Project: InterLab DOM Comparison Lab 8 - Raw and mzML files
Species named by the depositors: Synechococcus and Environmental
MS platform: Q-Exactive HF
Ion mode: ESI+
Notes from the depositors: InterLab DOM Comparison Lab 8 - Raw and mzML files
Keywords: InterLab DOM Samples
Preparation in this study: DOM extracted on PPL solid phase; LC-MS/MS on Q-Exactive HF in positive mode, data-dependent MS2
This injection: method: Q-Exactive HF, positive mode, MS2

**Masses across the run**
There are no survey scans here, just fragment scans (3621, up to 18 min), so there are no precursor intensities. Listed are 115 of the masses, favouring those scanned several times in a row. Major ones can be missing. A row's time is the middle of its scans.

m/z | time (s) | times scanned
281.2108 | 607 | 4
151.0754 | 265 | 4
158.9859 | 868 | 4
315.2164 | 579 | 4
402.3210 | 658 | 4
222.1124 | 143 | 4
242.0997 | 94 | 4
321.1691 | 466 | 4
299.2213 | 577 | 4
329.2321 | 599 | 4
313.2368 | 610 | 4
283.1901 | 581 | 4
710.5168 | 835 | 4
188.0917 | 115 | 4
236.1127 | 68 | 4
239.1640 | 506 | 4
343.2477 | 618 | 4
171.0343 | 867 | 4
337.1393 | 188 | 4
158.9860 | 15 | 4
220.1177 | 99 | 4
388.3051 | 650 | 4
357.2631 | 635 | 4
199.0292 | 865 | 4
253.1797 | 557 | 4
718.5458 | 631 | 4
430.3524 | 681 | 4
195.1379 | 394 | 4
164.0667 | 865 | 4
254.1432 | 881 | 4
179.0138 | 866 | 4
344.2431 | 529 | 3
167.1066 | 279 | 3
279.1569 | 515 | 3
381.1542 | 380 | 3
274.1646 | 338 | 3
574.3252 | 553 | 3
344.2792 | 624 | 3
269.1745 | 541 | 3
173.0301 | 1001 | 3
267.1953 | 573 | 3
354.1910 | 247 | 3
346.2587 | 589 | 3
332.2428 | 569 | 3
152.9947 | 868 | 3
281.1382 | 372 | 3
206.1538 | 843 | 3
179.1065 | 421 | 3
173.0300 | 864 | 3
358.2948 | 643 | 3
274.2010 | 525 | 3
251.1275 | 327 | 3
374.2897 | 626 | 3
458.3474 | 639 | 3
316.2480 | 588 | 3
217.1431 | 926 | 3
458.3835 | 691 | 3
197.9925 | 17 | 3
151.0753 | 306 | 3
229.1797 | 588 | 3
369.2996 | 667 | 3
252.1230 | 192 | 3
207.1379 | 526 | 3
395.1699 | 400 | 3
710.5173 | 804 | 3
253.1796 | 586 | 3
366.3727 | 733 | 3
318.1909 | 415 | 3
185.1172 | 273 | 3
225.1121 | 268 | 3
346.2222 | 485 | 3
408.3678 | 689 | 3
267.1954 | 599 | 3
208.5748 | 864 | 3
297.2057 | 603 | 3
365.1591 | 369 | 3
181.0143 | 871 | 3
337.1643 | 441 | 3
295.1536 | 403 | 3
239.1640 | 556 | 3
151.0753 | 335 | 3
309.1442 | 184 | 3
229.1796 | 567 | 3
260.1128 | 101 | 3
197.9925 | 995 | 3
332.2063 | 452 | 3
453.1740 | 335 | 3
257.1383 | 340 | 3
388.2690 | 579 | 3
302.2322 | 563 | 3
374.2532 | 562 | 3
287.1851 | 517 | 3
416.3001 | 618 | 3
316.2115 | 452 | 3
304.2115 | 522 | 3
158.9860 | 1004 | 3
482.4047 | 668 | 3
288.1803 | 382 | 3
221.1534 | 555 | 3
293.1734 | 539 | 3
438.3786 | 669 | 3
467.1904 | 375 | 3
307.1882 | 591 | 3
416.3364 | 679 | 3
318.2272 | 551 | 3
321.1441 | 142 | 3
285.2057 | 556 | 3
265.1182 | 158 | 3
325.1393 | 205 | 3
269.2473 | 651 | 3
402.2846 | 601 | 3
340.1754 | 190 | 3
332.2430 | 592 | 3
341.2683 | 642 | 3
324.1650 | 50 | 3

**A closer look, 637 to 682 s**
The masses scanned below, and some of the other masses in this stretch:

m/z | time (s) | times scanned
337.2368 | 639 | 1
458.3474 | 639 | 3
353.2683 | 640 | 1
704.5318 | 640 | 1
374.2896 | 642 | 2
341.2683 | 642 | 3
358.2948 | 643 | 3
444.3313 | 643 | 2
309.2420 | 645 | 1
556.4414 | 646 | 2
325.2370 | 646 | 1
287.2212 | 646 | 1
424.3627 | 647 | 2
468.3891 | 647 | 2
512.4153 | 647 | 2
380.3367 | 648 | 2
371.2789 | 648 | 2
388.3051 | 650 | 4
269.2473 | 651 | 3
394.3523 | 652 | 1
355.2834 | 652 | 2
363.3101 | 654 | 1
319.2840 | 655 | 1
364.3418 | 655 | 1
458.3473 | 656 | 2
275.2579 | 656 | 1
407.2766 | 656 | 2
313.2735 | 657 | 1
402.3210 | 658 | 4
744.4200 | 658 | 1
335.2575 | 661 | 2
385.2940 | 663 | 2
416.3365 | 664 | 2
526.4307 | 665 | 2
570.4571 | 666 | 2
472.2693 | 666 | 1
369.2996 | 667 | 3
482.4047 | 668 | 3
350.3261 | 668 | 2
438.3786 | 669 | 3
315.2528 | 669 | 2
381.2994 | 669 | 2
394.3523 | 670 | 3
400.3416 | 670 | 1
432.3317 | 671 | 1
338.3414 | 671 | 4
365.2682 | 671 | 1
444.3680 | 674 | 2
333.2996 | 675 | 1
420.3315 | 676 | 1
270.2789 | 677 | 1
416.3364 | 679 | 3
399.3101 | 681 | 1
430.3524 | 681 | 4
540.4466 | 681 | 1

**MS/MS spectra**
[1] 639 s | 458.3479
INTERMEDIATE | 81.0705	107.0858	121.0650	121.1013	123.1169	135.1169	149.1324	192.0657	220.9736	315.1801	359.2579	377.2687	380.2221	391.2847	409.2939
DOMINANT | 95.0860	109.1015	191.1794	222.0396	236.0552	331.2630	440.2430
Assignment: Ion C25H48NO6+, likely [M+NH4]+ of C25H44O6; structure open.

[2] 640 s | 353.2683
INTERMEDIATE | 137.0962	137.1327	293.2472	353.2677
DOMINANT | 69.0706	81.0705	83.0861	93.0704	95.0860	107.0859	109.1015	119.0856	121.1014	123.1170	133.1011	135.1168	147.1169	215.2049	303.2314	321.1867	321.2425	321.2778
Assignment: Composition C21H37O4+; not identified further. Confidence 1.00.
Peaks:
- 353.2677: C21H37O4+ precursor
- 321.2425: C20H33O3+
- 293.2472: C19H33O2+
- 147.1169: C11H15+
- 137.1327: C10H17+
- 137.0962: C9H13O+
- 135.1168: C10H15+
- 133.1011: C10H13+
- 123.1170: C9H15+
- 121.1014: C9H13+
- 119.0856: C9H11+
- 109.1015: C8H13+
- 107.0859: C8H11+
- 95.0860: C7H11+
- 93.0704: C7H9+
- 83.0861: C6H11+
- 81.0705: C6H9+
- 69.0706: C5H9+

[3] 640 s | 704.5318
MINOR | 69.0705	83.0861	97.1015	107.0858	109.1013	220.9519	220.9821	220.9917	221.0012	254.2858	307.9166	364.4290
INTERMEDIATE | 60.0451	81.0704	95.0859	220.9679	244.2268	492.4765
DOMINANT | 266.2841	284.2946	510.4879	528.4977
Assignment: [M+H]+ of C38H73NO10; a weak lead is Alpha-Galactouronosylceramide II, CCCCCCCCCCCCCCCC(O)C(COC1OC(C(=O)O)C(O)C(O)C1O)NC(=O)C(O)CCCCCCCCCCCC or something close to it. Confidence 0.68.
Peaks:
- 510.4879: C32H64NO3+
- 284.2946: C18H38NO+
- 266.2841: C18H36N+
- 244.2268: C14H30NO2+
- 97.1015: C7H13+
- 95.0859: C7H11+
- 81.0704: C6H9+
- 60.0451: C2H6NO+

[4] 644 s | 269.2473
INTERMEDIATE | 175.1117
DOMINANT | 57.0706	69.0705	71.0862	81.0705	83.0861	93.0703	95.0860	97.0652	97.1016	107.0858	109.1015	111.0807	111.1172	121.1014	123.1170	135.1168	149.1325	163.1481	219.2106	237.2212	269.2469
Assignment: Composition C17H33O2+; not identified further. Confidence 1.00. Likely class: Fatty Acyls.
Peaks:
- 269.2469: C17H33O2+ precursor
- 237.2212: C16H29O+
- 219.2106: C16H27+
- 135.1168: C10H15+
- 123.1170: C9H15+
- 121.1014: C9H13+
- 111.1172: C8H15+
- 111.0807: C7H11O+
- 109.1015: C8H13+
- 107.0858: C8H11+
- 97.1016: C7H13+
- 97.0652: C6H9O+
- 95.0860: C7H11+
- 93.0703: C7H9+
- 83.0861: C6H11+
- 81.0705: C6H9+
- 71.0862: C5H11+
- 69.0705: C5H9+
- 57.0706: C4H9+

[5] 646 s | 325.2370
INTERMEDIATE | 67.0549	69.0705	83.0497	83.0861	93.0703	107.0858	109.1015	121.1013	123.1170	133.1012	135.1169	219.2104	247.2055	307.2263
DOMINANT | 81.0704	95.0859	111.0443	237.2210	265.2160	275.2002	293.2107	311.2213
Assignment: Ion C19H33O4+, likely [M+H]+ of C19H32O4; structure open. Confidence 0.71.
Peaks:
- 275.2002: C18H27O2+
- 265.2160: C17H29O2+
- 247.2055: C17H27O+
- 237.2210: C16H29O+
- 219.2104: C16H27+
- 135.1169: C10H15+
- 133.1012: C10H13+
- 123.1170: C9H15+
- 121.1013: C9H13+
- 111.0443: C6H7O2+
- 109.1015: C8H13+
- 107.0858: C8H11+
- 95.0859: C7H11+
- 93.0703: C7H9+
- 83.0861: C6H11+
- 83.0497: C5H7O+
- 81.0704: C6H9+
- 69.0705: C5H9+
- 67.0549: C5H7+

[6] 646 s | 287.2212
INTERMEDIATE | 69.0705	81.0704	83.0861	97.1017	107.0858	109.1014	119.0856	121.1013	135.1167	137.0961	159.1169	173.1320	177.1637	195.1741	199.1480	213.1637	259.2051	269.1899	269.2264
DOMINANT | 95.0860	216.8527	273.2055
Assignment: Composition C16H31O4+; not identified further.

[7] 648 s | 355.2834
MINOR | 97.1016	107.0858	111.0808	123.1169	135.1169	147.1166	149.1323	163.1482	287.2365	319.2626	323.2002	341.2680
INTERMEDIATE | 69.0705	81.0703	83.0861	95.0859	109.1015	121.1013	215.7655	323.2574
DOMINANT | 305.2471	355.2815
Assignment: Mass differences fit CH4O to 323.2574, 2 H2O to 319.2626. Fragments with one fitting formula: 163.1482 C12H19+, 149.1323 C11H17+, 135.1169 C10H15+, 123.1169 C9H15+, 121.1013 C9H13+, 111.0808 C7H11O+, 109.1015 C8H13+, 107.0858 C8H11+, 97.1016 C7H13+, 95.0859 C7H11+, 83.0861 C6H11+, 81.0703 C6H9+, 69.0705 C5H9+.

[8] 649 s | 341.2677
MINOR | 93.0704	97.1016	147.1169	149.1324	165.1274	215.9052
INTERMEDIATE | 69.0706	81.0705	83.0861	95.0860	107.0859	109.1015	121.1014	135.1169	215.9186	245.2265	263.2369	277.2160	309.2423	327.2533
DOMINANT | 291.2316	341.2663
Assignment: Composition C20H37O4+; not identified further. Confidence 1.00.
Peaks:
- 341.2663: C20H37O4+ precursor
- 327.2533: C19H35O4+
- 309.2423: C19H33O3+
- 291.2316: C19H31O2+
- 277.2160: C18H29O2+
- 263.2369: C18H31O+
- 245.2265: C18H29+
- 165.1274: C11H17O+
- 149.1324: C11H17+
- 147.1169: C11H15+
- 135.1169: C10H15+
- 121.1014: C9H13+
- 109.1015: C8H13+
- 107.0859: C8H11+
- 97.1016: C7H13+
- 95.0860: C7H11+
- 93.0704: C7H9+
- 83.0861: C6H11+
- 81.0705: C6H9+
- 69.0706: C5H9+

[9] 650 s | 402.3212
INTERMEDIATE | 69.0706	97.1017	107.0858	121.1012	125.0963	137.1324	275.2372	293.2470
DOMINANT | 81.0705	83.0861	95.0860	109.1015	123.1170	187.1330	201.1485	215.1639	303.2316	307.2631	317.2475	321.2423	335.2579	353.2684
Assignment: Composition C22H44NO5+; not identified further. Confidence 1.00.
Peaks:
- 353.2684: C21H37O4+
- 335.2579: C21H35O3+
- 321.2423: C20H33O3+
- 317.2475: C21H33O2+
- 307.2631: C20H35O2+
- 303.2316: C20H31O2+
- 275.2372: C19H31O+
- 215.1639: C12H23O3+
- 201.1485: C11H21O3+
- 187.1330: C10H19O3+
- 137.1324: C10H17+
- 125.0963: C8H13O+
- 123.1170: C9H15+
- 121.1012: C9H13+
- 109.1015: C8H13+
- 107.0858: C8H11+
- 97.1017: C7H13+
- 95.0860: C7H11+
- 83.0861: C6H11+
- 81.0705: C6H9+
- 69.0706: C5H9+

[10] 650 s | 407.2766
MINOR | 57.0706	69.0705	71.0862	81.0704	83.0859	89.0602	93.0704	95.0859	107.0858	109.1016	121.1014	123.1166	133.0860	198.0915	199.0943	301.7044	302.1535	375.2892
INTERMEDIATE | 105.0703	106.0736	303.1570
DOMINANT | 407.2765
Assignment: Ion C22H40NaO5+, likely [M+Na]+ of C22H40O5; structure open. This ion alone may not settle the call. Confidence 0.92.
Peaks:
- 407.2765: C22H40NaO5+ precursor
- 199.0943: C8H16NaO4+
- 123.1166: C9H15+
- 121.1014: C9H13+
- 109.1016: C8H13+
- 107.0858: C8H11+
- 105.0703: C8H9+
- 95.0859: C7H11+
- 93.0704: C7H9+
- 83.0859: C6H11+
- 81.0704: C6H9+
- 71.0862: C5H11+
- 69.0705: C5H9+
- 57.0706: C4H9+

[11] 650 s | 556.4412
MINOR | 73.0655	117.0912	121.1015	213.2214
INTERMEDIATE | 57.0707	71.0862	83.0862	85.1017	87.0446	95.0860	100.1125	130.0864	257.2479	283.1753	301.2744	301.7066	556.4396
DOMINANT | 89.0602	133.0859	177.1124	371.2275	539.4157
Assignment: Composition C28H62NO9+; not identified further. Confidence 1.00.
Peaks:
- 556.4396: C28H62NO9+ precursor
- 539.4157: C28H59O9+
- 371.2275: C16H35O9+
- 301.2744: C18H37O3+
- 283.1753: C12H27O7+
- 257.2479: C16H33O2+
- 213.2214: C14H29O+
- 177.1124: C8H17O4+
- 133.0859: C6H13O3+
- 121.1015: C9H13+
- 117.0912: C6H13O2+
- 95.0860: C7H11+
- 89.0602: C4H9O2+
- 87.0446: C4H7O2+
- 85.1017: C6H13+
- 83.0862: C6H11+
- 73.0655: C4H9O+
- 71.0862: C5H11+
- 57.0707: C4H9+

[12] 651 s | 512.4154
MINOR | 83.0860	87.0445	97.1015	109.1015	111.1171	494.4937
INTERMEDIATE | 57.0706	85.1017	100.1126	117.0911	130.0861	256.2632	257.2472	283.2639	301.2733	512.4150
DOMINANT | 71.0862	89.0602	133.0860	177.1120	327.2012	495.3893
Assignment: Composition C26H58NO8+; not identified further. Confidence 0.99. Likely class: Organooxygen compounds.
Peaks:
- 512.4150: C26H58NO8+ precursor
- 495.3893: C26H55O8+
- 327.2012: C14H31O8+
- 257.2472: C16H33O2+
- 256.2632: C16H34NO+
- 177.1120: C8H17O4+
- 133.0860: C6H13O3+
- 117.0911: C6H13O2+
- 111.1171: C8H15+
- 109.1015: C8H13+
- 97.1015: C7H13+
- 89.0602: C4H9O2+
- 87.0445: C4H7O2+
- 85.1017: C6H13+
- 83.0860: C6H11+
- 71.0862: C5H11+
- 57.0706: C4H9+

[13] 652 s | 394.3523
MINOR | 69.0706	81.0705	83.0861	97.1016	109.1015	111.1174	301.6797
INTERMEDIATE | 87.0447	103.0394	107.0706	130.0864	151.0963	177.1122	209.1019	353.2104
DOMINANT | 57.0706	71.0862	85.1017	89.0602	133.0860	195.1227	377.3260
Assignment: Ion C21H48NO5+, likely [M+NH4]+ of C21H44O5; structure open. Confidence 0.97. Likely class: Organooxygen compounds.
Peaks:
- 377.3260: C21H45O5+
- 195.1227: C8H19O5+
- 151.0963: C6H15O4+
- 111.1174: C8H15+
- 109.1015: C8H13+
- 107.0706: C4H11O3+
- 103.0394: C4H7O3+
- 97.1016: C7H13+
- 87.0447: C4H7O2+
- 85.1017: C6H13+
- 83.0861: C6H11+
- 81.0705: C6H9+
- 71.0862: C5H11+
- 69.0706: C5H9+
- 57.0706: C4H9+

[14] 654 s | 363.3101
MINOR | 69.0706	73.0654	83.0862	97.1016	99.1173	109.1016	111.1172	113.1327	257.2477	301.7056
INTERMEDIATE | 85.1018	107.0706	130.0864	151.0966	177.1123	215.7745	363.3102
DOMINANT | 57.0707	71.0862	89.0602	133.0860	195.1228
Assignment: Formula C20H42O5, ion [M+H]+. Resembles 3,6,9,12-Tetraoxatetracosan-1-ol (CCCCCCCCCCCCOCCOCCOCCOCCO) but not peak for peak; possibly an isomer. Chain, branch and double-bond positions are not determined.
Peaks:
- 363.3102: C20H43O5+ precursor
- 257.2477: C16H33O2+
- 195.1228: C8H19O5+
- 151.0966: C6H15O4+
- 113.1327: C8H17+
- 111.1172: C8H15+
- 107.0706: C4H11O3+
- 99.1173: C7H15+
- 97.1016: C7H13+
- 85.1018: C6H13+
- 83.0862: C6H11+
- 73.0654: C4H9O+
- 71.0862: C5H11+
- 69.0706: C5H9+
- 57.0707: C4H9+

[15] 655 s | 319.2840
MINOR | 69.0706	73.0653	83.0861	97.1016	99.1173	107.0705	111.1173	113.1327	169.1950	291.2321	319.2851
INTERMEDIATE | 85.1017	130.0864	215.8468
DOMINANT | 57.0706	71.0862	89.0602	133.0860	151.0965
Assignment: Neutral formula C18H38O4 ([M+H]+); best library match Triethylene Glycol Monododecyl Ether, SMILES CCCCCCCCCCCCOCCOCCOCCO. Chain, branch and double-bond positions are not determined.
Peaks:
- 319.2851: C18H39O4+ precursor
- 151.0965: C6H15O4+
- 107.0705: C4H11O3+
- 99.1173: C7H15+
- 97.1016: C7H13+
- 85.1017: C6H13+
- 73.0653: C4H9O+
- 71.0862: C5H11+
- 57.0706: C4H9+

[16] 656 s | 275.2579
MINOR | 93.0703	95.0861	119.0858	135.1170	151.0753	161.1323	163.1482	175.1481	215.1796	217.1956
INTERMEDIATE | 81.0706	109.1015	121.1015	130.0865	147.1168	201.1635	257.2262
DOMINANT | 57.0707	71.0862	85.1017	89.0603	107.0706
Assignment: Likely 2-(2-dodecoxyethoxy)ethanol, CCCCCCCCCCCCOCCOCCO or a close isomer (C16H34O3, [M+H]+). Confidence 0.74.
Peaks:
- 135.1170: C10H15+
- 121.1015: C9H13+
- 109.1015: C8H13+
- 107.0706: C4H11O3+
- 85.1017: C6H13+
- 81.0706: C6H9+
- 71.0862: C5H11+
- 57.0707: C4H9+

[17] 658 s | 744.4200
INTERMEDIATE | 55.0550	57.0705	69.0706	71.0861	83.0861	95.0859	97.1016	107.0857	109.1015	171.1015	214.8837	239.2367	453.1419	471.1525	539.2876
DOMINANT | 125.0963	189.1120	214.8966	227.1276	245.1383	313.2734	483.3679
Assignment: A weak lead: SQDG 25:1;O2, C34H62O14S, [M+NH4]+. Confidence 0.89.
Peaks:
- 313.2734: C19H37O3+
- 245.1383: C12H21O5+
- 239.2367: C16H31O+
- 227.1276: C12H19O4+
- 189.1120: C9H17O4+
- 171.1015: C9H15O3+
- 125.0963: C8H13O+
- 109.1015: C8H13+
- 107.0857: C8H11+
- 97.1016: C7H13+
- 95.0859: C7H11+
- 83.0861: C6H11+
- 71.0861: C5H11+
- 69.0706: C5H9+
- 57.0705: C4H9+
- 55.0550: C4H7+

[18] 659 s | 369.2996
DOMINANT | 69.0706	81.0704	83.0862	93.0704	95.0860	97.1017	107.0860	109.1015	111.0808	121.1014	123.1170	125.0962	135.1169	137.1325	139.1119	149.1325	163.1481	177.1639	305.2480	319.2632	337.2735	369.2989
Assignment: Ion C22H41O4+, likely [M+H]+ of C22H40O4; structure open. Confidence 0.85.
Peaks:
- 369.2989: C22H41O4+ precursor
- 337.2735: C21H37O3+
- 319.2632: C21H35O2+
- 305.2480: C20H33O2+
- 177.1639: C13H21+
- 163.1481: C12H19+
- 149.1325: C11H17+
- 139.1119: C9H15O+
- 137.1325: C10H17+
- 135.1169: C10H15+
- 125.0962: C8H13O+
- 123.1170: C9H15+
- 121.1014: C9H13+
- 111.0808: C7H11O+
- 109.1015: C8H13+
- 107.0860: C8H11+
- 97.1017: C7H13+
- 95.0860: C7H11+
- 93.0704: C7H9+
- 83.0862: C6H11+
- 81.0704: C6H9+
- 69.0706: C5H9+

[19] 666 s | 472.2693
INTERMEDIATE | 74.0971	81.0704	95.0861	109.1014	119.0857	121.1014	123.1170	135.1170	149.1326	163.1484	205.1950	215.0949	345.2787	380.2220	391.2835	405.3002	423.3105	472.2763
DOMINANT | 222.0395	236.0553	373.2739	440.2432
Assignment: Ion C27H38NO6+, likely [M+H]+ of C27H37NO6; structure open. Confidence 0.84.
Peaks:
- 440.2432: C26H34NO5+
- 380.2220: C24H30NO3+
- 373.2739: C24H37O3+
- 236.0553: C11H10NO5+
- 222.0395: C10H8NO5+
- 205.1950: C15H25+
- 163.1484: C12H19+
- 149.1326: C11H17+
- 135.1170: C10H15+
- 123.1170: C9H15+
- 121.1014: C9H13+
- 119.0857: C9H11+
- 109.1014: C8H13+
- 95.0861: C7H11+
- 81.0704: C6H9+
- 74.0971: C4H12N+

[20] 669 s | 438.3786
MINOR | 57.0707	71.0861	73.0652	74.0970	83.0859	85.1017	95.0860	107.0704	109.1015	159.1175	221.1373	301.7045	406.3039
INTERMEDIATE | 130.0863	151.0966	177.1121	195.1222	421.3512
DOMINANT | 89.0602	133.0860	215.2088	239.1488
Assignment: Ion C23H52NO6+, likely [M+NH4]+ of C23H48O6; structure open. Confidence 0.88.
Peaks:
- 239.1488: C10H23O6+
- 195.1222: C8H19O5+
- 151.0966: C6H15O4+
- 57.0707: C4H9+
Ranked candidates for C23H48O6 [M+NH4]+:
- 2-[2-[2-[2-(2-tridecoxyethoxy)ethoxy]ethoxy]ethoxy]ethanol, CCCCCCCCCCCCCOCCOCCOCCOCCOCCO (0.20)
- CCCCCCCCCCCC(C)OCCOCCOCCOCCOCCO (in silico) (0.11)
- none of these (0.69)

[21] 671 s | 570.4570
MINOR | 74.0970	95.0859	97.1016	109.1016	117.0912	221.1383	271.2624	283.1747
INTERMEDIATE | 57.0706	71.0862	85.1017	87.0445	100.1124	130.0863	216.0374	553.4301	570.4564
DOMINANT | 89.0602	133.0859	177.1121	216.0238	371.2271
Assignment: [M+NH4]+ of C29H60O9; a weak lead is CCCCCCCCCCCCCOCCOCCOCCOCCOCCOCCOCCOCCO or something close to it. Confidence 0.50.
Peaks:
- 570.4564: C29H64NO9+ precursor
- 221.1383: C10H21O5+
- 177.1121: C8H17O4+
- 133.0859: C6H13O3+
- 117.0912: C6H13O2+
- 109.1016: C8H13+
- 97.1016: C7H13+
- 89.0602: C4H9O2+
- 87.0445: C4H7O2+
- 85.1017: C6H13+
- 71.0862: C5H11+
- 57.0706: C4H9+

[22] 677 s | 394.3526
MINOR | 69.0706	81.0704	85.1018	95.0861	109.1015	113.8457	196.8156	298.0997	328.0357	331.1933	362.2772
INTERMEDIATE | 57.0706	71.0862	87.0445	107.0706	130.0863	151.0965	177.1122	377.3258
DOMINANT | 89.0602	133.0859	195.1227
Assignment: Ion C21H48NO5+, likely [M+NH4]+ of C21H44O5; structure open. Confidence 0.96.
Peaks:
- 377.3258: C21H45O5+
- 195.1227: C8H19O5+
- 151.0965: C6H15O4+
- 107.0706: C4H11O3+
- 87.0445: C4H7O2+
- 71.0862: C5H11+
- 57.0706: C4H9+

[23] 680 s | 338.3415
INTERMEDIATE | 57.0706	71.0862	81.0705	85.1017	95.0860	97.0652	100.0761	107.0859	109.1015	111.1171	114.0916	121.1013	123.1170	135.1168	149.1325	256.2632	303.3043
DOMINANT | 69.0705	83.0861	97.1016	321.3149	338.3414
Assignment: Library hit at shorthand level: FA 22:1 amide | C22H43NO | [M+H]+.
Peaks:
- 338.3414: C22H44NO+ precursor
- 321.3149: C22H41O+
- 303.3043: C22H39+
- 149.1325: C11H17+
- 135.1168: C10H15+
- 123.1170: C9H15+
- 121.1013: C9H13+
- 114.0916: C6H12NO+
- 111.1171: C8H15+
- 109.1015: C8H13+
- 107.0859: C8H11+
- 100.0761: C5H10NO+
- 97.1016: C7H13+
- 97.0652: C6H9O+
- 95.0860: C7H11+
- 85.1017: C6H13+
- 83.0861: C6H11+
- 81.0705: C6H9+
- 71.0862: C5H11+
- 69.0705: C5H9+
- 57.0706: C4H9+

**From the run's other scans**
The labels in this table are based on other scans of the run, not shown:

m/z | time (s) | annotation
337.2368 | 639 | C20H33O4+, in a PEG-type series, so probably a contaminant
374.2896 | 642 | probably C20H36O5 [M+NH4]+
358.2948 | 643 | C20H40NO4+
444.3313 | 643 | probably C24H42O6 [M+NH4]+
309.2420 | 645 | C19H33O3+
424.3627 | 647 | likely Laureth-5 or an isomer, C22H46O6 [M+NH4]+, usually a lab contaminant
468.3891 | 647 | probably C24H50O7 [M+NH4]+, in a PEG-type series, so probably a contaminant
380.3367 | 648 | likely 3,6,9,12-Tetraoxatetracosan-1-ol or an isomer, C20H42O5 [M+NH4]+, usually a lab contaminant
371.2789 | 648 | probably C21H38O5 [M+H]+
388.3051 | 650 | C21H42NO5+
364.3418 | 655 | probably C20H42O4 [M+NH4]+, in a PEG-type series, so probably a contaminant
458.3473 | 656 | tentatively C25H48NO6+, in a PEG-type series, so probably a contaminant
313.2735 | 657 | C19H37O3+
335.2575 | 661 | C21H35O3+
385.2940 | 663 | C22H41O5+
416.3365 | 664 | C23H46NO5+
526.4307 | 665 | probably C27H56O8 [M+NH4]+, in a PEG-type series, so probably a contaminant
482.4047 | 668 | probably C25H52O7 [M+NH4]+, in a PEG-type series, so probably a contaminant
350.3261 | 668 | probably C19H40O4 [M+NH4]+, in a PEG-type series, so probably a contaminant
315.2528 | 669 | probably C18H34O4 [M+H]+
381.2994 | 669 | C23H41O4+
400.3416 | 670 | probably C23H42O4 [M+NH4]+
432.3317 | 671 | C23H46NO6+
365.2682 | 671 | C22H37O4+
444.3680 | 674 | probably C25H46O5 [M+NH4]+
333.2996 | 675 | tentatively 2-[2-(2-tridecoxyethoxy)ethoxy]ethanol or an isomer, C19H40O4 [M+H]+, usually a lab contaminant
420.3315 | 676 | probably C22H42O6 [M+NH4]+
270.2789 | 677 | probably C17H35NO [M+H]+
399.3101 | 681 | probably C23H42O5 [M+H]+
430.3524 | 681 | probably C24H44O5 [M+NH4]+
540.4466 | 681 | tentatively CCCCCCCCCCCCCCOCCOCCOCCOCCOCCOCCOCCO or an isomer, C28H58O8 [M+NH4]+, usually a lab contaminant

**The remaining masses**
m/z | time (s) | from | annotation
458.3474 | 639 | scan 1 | probably C25H44O6 [M+NH4]+, in a PEG-type series, so probably a contaminant
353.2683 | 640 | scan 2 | C21H37O4+
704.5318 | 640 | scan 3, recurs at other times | tentatively Alpha-Galactouronosylceramide II or an isomer, C38H73NO10 [M+H]+ (perhaps background, or a peak's tail)
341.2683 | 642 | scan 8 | C20H37O4+
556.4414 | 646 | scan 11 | C28H62NO9+, in a PEG-type series, so probably a contaminant
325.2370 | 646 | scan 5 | probably C19H32O4 [M+H]+
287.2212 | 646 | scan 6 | probably C16H31O4+
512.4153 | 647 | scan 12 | C26H58NO8+, in a PEG-type series, so probably a contaminant
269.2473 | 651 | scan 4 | C17H33O2+
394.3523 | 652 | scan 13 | probably C21H44O5 [M+NH4]+, in a PEG-type series, so probably a contaminant
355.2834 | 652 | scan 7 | unassigned
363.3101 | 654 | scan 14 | tentatively 3,6,9,12-Tetraoxatetracosan-1-ol or an isomer, C20H42O5 [M+H]+, usually a lab contaminant
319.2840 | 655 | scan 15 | putatively Triethylene Glycol Monododecyl Ether or an isomer, C18H38O4 [M+H]+, usually a lab contaminant
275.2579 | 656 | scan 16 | likely 2-(2-dodecoxyethoxy)ethanol or an isomer, C16H34O3 [M+H]+, usually a lab contaminant
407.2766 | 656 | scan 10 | probably C22H40O5 [M+Na]+
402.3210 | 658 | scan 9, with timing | probably [M+NH4]+ of the molecule that gives 407.2766 (C22H40O5)
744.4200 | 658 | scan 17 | tentatively SQDG 25:1;O2, C34H62O14S [M+NH4]+
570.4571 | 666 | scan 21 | tentatively CCCCCCCCCCCCCOCCOCCOCCOCCOCCOCCOCCOCCO or an isomer, C29H60O9 [M+NH4]+, usually a lab contaminant
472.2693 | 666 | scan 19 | probably C27H37NO6 [M+H]+
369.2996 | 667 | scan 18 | probably C22H40O4 [M+H]+
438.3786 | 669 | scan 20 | probably C23H48O6 [M+NH4]+, in a PEG-type series, so probably a contaminant
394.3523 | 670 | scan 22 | probably C21H44O5 [M+NH4]+, in a PEG-type series, so probably a contaminant
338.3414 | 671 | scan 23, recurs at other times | putatively FA 22:1 amide, C22H43NO [M+H]+, usually a lab contaminant (perhaps background, or a peak's tail)
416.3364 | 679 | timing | probably [M+NH4]+ of the molecule that gives 399.3101 (C23H42O5)

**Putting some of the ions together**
- At 656 s, 2 masses probably come from one molecule, C22H40O5: 407.2766 [M+Na]+ and 402.3210 [M+NH4]+.
- At 681 s, 2 masses probably come from one molecule, C23H42O5: 399.3101 [M+H]+ and 416.3364 [M+NH4]+.